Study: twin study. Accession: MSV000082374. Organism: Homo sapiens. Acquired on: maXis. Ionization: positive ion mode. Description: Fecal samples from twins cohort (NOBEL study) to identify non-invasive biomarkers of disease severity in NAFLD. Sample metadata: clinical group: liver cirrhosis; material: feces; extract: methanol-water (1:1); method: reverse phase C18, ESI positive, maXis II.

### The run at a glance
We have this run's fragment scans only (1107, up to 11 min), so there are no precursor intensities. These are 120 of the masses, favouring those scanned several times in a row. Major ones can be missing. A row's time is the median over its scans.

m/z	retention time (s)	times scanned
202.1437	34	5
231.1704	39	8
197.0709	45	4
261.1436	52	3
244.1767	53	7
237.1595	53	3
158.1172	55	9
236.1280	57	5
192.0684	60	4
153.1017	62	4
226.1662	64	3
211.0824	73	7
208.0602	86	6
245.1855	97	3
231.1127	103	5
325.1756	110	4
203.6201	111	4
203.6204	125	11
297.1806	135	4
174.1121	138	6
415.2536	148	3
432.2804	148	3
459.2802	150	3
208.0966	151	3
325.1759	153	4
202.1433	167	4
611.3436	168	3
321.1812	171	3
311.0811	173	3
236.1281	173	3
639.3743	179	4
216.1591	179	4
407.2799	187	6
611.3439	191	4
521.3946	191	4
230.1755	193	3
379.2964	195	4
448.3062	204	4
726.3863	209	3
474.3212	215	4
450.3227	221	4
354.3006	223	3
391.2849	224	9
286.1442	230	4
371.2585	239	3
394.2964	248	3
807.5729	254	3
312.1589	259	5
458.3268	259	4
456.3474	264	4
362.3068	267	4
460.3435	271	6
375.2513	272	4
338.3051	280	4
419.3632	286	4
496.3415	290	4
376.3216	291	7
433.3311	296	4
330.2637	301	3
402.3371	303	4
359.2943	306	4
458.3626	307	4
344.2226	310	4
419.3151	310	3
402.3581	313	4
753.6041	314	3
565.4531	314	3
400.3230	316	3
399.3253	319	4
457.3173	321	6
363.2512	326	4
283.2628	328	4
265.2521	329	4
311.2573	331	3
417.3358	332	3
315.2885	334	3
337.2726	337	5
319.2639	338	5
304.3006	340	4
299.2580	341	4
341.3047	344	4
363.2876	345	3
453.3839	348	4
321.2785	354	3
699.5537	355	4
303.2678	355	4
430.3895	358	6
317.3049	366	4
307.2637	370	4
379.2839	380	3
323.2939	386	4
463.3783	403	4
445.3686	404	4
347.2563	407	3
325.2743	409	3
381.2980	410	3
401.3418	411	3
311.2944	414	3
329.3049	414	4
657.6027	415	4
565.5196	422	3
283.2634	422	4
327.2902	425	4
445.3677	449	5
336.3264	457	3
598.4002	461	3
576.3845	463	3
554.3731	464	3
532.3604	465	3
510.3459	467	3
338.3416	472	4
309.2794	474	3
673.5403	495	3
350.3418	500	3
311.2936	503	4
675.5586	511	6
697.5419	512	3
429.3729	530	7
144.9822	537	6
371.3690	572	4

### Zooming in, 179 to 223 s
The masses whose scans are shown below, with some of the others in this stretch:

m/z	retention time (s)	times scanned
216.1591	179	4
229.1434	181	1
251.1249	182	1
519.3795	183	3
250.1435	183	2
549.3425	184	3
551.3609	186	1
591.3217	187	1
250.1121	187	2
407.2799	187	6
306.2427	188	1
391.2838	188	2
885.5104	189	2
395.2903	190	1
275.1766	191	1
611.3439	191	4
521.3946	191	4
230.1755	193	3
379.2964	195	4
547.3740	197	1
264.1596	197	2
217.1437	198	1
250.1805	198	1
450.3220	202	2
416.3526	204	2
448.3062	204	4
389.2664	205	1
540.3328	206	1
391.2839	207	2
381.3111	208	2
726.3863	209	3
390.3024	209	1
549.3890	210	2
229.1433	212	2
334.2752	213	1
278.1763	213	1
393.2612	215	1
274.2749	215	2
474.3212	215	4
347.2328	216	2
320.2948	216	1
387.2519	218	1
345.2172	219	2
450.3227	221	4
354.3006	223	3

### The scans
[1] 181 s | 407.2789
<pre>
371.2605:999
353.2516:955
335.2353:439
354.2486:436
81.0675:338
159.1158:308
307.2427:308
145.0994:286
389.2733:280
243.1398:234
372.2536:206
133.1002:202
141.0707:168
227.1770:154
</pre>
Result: Ion formula C24H39O5+; adduct and structure open.

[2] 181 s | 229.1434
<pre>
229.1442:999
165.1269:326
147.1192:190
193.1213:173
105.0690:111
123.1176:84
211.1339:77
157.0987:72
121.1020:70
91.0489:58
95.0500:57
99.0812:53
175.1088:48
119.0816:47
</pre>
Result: Losses from the precursor: 2 H2O to 193.1213, CH2O2 + H2O to 165.1269. Low-mass fragments fit 165.1269 C11H17O+.

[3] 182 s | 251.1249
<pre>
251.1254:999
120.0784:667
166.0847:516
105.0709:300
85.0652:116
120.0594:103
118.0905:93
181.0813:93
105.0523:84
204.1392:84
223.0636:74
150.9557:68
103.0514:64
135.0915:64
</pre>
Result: Ion formula C12H20NaO4+; adduct and structure open. Another ion of the same compound would help confirm this.

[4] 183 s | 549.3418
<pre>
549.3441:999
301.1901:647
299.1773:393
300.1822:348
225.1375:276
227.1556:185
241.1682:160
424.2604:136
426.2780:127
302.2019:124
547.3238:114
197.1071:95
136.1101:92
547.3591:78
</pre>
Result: Best ion formula, uncertain: C32H45N4O4+. Estimated probability 0.56.
Peak assignments:
  549.3441: precursor
  426.2780: C30H36NO+ loss of C2H9N3O3
  424.2604: C30H34NO+
  302.2019: C23H26+•
  301.1901: C18H25N2O2+
  300.1822: C18H24N2O2+•
  299.1773: C23H23+
  241.1682: C16H21N2+
  225.1375: C15H17N2+
  197.1071: C13H13N2+

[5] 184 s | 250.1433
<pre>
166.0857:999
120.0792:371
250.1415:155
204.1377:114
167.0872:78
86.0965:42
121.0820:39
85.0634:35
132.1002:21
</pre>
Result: C14H19NO3, seen as [M+H]+. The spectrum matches 2-pentanamido-3-phenylpropanoic acid, CCCCC(=O)NC(Cc1ccccc1)C(=O)O (MSI level 2). A positional isomer or stereoisomer could give the same spectrum.
Peak assignments:
  250.1415: precursor
  204.1377: C13H18NO+ loss of CH2O2
  166.0857: C9H12NO2+ from *NC(Cc1ccccc1)C(=O)O
  86.0965: C5H12N+ loss of C9H8O3

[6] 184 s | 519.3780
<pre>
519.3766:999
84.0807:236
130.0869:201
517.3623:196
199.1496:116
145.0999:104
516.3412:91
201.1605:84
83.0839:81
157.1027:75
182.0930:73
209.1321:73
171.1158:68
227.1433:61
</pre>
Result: Best ion formula, uncertain: C30H51N2O5+. A better scan would help confirm this.

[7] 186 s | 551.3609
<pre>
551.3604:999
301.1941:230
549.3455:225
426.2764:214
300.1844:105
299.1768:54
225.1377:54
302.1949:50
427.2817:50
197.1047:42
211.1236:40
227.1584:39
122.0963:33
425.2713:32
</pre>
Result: Low-mass fragments fit 122.0963 C8H12N+.

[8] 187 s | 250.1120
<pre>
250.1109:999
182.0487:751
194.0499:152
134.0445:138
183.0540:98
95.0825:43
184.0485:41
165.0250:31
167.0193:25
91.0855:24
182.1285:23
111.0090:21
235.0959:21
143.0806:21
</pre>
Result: Tentatively N-(3-methylbut-2-enyl)-2-methylsulfanyl-7H-purin-6-amine, CSc1nc(NCC=C(C)C)c2[nH]cnc2n1 (C11H15N5S, [M+H]+). A better scan would help confirm this. Estimated probability 0.56.
Peak assignments:
  250.1109: precursor
  182.0487: C6H8N5S+ loss of C5H8
Structure candidates for C11H15N5S [M+H]+, most likely first:
  N-(3-methylbut-2-enyl)-2-methylsulfanyl-7H-purin-6-amine, CSc1nc(NCC=C(C)C)c2[nH]cnc2n1 0.56
  none of these 0.44

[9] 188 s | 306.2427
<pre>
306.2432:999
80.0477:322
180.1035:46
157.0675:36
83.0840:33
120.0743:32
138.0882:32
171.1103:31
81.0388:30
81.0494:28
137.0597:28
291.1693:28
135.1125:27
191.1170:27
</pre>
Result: Best ion formula, uncertain: C19H32NO2+.

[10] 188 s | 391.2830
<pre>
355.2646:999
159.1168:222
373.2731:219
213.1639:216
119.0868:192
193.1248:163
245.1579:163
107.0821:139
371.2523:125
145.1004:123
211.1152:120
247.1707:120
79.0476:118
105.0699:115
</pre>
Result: Ion formula C24H39O4+; adduct and structure open.

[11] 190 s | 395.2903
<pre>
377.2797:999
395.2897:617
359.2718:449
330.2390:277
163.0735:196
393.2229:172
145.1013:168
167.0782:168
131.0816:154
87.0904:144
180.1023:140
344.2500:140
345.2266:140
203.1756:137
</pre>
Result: Best ion formula, uncertain: C22H39N2O4+.

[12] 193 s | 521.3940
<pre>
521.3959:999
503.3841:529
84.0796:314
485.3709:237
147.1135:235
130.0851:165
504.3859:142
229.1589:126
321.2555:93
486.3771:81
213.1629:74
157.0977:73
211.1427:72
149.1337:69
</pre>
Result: Ion formula C30H53N2O5+; adduct and structure open. Estimated probability 0.99. Class: Steroids and steroid derivatives.
Peak assignments:
  521.3959: precursor
  503.3841: C30H51N2O4+ loss of H2O
  485.3709: C30H49N2O3+ loss of 2 H2O
  229.1589: C16H21O+
  213.1629: C16H21+
  211.1427: C11H19N2O2+
  130.0851: C6H12NO2+
  84.0796: C5H10N+
Structure candidates for C30H52N2O5 [M+H]+, most likely first:
  CC(CCC(=O)NCCCCC(N)C(=O)O)C1CCC2C3CC(O)C4CC(O)CCC4(C)C3CCC12C (in silico) 0.06
  Lys-CDCA, CC(CCC(=O)NC(CCCCN)C(=O)O)C1CCC2C3C(O)CC4CC(O)CCC4(C)C3CCC12C 0.06
  CC(CCC(=O)NCCCCC(N)C(=O)O)C1CCC2C3C(O)CC4CC(O)CCC4(C)C3CCC12C (in silico) 0.04
  CC(CCC(=O)NCCCCC(N)C(=O)O)C1CCC2C3CCC4CC(O)CCC4(C)C3CC(O)C12C 0.03
  none of these 0.81

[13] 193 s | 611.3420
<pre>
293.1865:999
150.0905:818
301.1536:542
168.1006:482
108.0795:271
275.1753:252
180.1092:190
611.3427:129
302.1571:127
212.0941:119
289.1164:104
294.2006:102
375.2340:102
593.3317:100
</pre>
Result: C33H47N4O7+; most likely C33H46N4O7 as [M+H]+. No structure assigned. Estimated probability 0.79. Class: Tetrapyrroles and derivatives. A better scan would help confirm this.
Peak assignments:
  611.3427: precursor
  593.3317: C33H45N4O6+ loss of H2O
  301.1536: C17H21N2O3+
  294.2006: C12H28N3O5+
  293.1865: C19H23N3+•
  289.1164: C15H17N2O4+
  275.1753: C16H23N2O2+
  212.0941: C13H12N2O+•
  168.1006: C9H14NO2+
  150.0905: C9H12NO+
  108.0795: C7H10N+

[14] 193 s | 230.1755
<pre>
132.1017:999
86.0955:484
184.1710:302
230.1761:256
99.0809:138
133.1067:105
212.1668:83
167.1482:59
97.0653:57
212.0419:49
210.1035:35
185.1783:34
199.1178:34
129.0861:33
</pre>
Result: C12H24NO3+; most likely C12H23NO3 as [M+H]+. No structure assigned. Estimated probability 0.92. Class: Carboxylic acids and derivatives. A better scan would help confirm this.
Peak assignments:
  230.1761: precursor
  132.1017: C6H14NO2+ loss of C6H10O
  99.0809: C6H11O+ loss of C6H13NO2
  97.0653: C6H9O+ loss of C6H15NO2
  86.0955: C5H12N+ loss of C7H12O3

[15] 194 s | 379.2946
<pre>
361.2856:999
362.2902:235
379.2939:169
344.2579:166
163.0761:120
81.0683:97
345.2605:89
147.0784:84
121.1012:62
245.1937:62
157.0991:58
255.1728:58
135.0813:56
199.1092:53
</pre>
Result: Best ion formula, uncertain: C22H39N2O3+.

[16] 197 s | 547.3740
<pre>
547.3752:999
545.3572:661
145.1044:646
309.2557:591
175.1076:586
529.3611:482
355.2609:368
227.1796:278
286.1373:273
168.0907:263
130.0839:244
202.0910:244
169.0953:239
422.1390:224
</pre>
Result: Losses from the precursor: H2O to 529.3611.

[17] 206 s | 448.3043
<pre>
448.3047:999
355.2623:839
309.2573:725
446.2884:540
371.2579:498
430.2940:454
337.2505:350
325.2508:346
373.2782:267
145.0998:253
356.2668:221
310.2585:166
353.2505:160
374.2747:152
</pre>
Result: Ion formula C26H42NO5+; adduct and structure open. Estimated probability 0.94. Class: Steroids and steroid derivatives.
Peak assignments:
  448.3047: precursor
  430.2940: C26H40NO4+ loss of H2O
  371.2579: C24H35O3+ loss of C2H7NO2
  355.2623: C24H35O2+ loss of C2H7NO3
  337.2505: C24H33O+
  325.2508: C23H33O+ loss of C3H9NO4
  309.2573: C23H33+ loss of C3H9NO5
  145.0998: C11H13+
Structure candidates for C26H41NO5 [M+H]+, most likely first:
  7-oxo-glycolithocholate, CC(CCC(=O)NCC(=O)O)C1CCC2C3C(=O)CC4CC(O)CCC4(C)C3CCC12C 0.05
  CC(CCC(=O)NCC(=O)O)C1CCC2C3CCC4CC(O)CCC4(C)C3CC(=O)C12C (in silico) 0.05
  none of these 0.90

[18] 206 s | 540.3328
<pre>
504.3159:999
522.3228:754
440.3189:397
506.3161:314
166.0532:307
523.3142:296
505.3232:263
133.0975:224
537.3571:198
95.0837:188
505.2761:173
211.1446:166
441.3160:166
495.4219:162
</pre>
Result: Best ion formula, uncertain: C29H50NO6S+. A better scan would help confirm this.

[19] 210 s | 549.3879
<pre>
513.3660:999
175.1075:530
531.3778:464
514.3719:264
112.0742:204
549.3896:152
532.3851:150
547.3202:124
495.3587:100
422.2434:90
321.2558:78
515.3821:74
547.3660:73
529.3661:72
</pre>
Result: C31H53N2O6+; most likely C31H52N2O6 as [M+H]+. No structure assigned. Estimated probability 0.84. Class: Steroids and steroid derivatives.
Peak assignments:
  549.3896: precursor
  532.3851: C31H52N2O5+•
  531.3778: C31H51N2O5+ loss of H2O
  513.3660: C31H49N2O4+ loss of 2 H2O
  175.1075: C7H15N2O3+
  112.0742: C6H10NO+
Structure candidates for C31H52N2O6 [M+H]+, most likely first:
  CC(=O)NC(CCCNC(=O)CCC(C)C1CCC2C3C(O)CC4CC(O)CCC4(C)C3CCC12C)C(=O)O 0.07
  CC(=O)NC(CCCNC(=O)CCC(C)C1CCC2C3CC(O)C4CC(O)CCC4(C)C3CCC12C)C(=O)O 0.06
  CC(=O)NC(CCCNC(=O)CCC(C)C1CCC2C3CCC4CC(O)CCC4(C)C3CC(O)C12C)C(=O)O 0.06
  none of these 0.81

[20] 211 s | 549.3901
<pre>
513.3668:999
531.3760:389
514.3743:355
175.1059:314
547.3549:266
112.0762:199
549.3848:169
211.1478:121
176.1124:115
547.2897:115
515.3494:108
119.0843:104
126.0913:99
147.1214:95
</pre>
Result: C31H53N2O6+; most likely C31H52N2O6 as [M+H]+. No structure assigned. Estimated probability 0.80. Class: Steroids and steroid derivatives.
Peak assignments:
  549.3848: precursor
  531.3760: C31H51N2O5+ loss of H2O
  514.3743: C31H50N2O4+•
  513.3668: C31H49N2O4+ loss of 2 H2O
  211.1478: C16H19+
  126.0913: C7H12NO+
  119.0843: C9H11+
Structure candidates for C31H52N2O6 [M+H]+, most likely first:
  CC(=O)NC(CCCNC(=O)CCC(C)C1CCC2C3CCC4CC(O)CCC4(C)C3CC(O)C12C)C(=O)O 0.22
  CC(=O)NC(CCCNC(=O)CCC(C)C1CCC2C3C(O)CC4CC(O)CCC4(C)C3CCC12C)C(=O)O 0.18
  CC(=O)NC(CCCNC(=O)CCC(C)C1CCC2C3CC(O)C4CC(O)CCC4(C)C3CCC12C)C(=O)O 0.15
  none of these 0.45

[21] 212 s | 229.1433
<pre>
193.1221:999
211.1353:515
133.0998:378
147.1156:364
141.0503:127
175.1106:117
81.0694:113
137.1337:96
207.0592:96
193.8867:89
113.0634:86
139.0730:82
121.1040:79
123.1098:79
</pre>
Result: Best ion formula, uncertain: C12H21O4+. A better scan would help confirm this. Estimated probability 0.79.
Peak assignments:
  193.1221: C12H17O2+ loss of 2 H2O
  175.1106: C12H15O+ loss of 3 H2O
  147.1156: C11H15+
  133.0998: C10H13+
  81.0694: C6H9+ loss of C6H12O4

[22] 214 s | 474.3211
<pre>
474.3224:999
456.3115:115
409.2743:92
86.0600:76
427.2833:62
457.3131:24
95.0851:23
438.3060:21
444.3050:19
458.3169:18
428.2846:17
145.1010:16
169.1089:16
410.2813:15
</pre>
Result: Low-mass fragments fit 145.1010 C11H13+, 95.0851 C7H11+, 86.0600 C4H8NO+.

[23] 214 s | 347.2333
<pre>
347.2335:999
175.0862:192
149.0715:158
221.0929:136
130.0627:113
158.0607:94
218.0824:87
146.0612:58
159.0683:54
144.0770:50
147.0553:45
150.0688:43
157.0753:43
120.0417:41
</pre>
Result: Ion formula C20H31N2O3+; adduct and structure open. A better scan would help confirm this.

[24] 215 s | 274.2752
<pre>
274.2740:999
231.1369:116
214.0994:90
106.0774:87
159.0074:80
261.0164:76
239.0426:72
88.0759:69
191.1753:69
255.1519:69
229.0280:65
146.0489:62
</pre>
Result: Best ion formula, uncertain: C16H36NO2+. A better scan would help confirm this.

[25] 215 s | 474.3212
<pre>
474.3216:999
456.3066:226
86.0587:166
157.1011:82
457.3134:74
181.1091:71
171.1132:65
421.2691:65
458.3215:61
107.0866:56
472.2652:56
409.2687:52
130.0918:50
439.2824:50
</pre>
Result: Best ion formula, uncertain: C28H44NO5+.

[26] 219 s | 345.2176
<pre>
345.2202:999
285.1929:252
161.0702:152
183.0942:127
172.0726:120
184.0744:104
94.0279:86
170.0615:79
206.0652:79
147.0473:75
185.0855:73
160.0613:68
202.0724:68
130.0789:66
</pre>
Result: Unknown.

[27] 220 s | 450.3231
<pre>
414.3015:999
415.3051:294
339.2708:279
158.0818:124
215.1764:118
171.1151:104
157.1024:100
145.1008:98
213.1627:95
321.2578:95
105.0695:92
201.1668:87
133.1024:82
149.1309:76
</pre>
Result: Ion formula C26H44NO5+; adduct and structure open.

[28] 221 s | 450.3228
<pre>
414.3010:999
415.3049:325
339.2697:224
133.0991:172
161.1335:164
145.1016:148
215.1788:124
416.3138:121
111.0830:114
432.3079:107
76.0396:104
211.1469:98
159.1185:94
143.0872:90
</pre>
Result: Ion formula C26H44NO5+; adduct and structure open.

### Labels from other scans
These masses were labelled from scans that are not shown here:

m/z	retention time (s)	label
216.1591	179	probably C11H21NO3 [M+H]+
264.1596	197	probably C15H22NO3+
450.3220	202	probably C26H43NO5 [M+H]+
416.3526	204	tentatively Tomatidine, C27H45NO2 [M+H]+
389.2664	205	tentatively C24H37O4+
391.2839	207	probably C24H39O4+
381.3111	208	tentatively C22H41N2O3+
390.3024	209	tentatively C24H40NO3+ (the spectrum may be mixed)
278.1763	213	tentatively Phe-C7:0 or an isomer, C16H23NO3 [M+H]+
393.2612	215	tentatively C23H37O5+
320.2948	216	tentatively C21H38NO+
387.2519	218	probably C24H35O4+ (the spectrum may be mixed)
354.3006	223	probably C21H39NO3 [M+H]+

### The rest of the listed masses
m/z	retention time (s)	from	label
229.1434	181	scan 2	unknown
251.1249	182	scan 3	probably C12H20NaO4+
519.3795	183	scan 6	tentatively C30H51N2O5+
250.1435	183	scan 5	putatively 2-pentanamido-3-phenylpropanoic acid, C14H19NO3 [M+H]+
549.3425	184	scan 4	tentatively C32H45N4O4+
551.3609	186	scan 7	unknown
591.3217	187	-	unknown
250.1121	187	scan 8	tentatively N-(3-methylbut-2-enyl)-2-methylsulfanyl-7H-purin-6-amine, C11H15N5S [M+H]+
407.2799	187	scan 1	probably C24H39O5+
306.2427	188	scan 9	tentatively C19H32NO2+
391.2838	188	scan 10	probably C24H39O4+
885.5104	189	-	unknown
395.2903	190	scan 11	tentatively C22H39N2O4+
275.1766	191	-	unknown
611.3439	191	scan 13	probably C33H46N4O7 [M+H]+
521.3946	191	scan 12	C30H53N2O5+
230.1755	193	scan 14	probably C12H23NO3 [M+H]+
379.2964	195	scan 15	tentatively C22H39N2O3+
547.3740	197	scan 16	unknown
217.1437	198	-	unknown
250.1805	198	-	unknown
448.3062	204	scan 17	C26H42NO5+
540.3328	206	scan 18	tentatively C29H50NO6S+
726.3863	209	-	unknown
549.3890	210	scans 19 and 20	probably C31H52N2O6 [M+H]+
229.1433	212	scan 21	tentatively C12H21O4+
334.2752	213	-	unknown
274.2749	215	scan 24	tentatively C16H36NO2+
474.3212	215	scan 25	tentatively C28H44NO5+
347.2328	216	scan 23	probably C20H31N2O3+
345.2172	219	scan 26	unknown
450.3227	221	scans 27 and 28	probably C26H44NO5+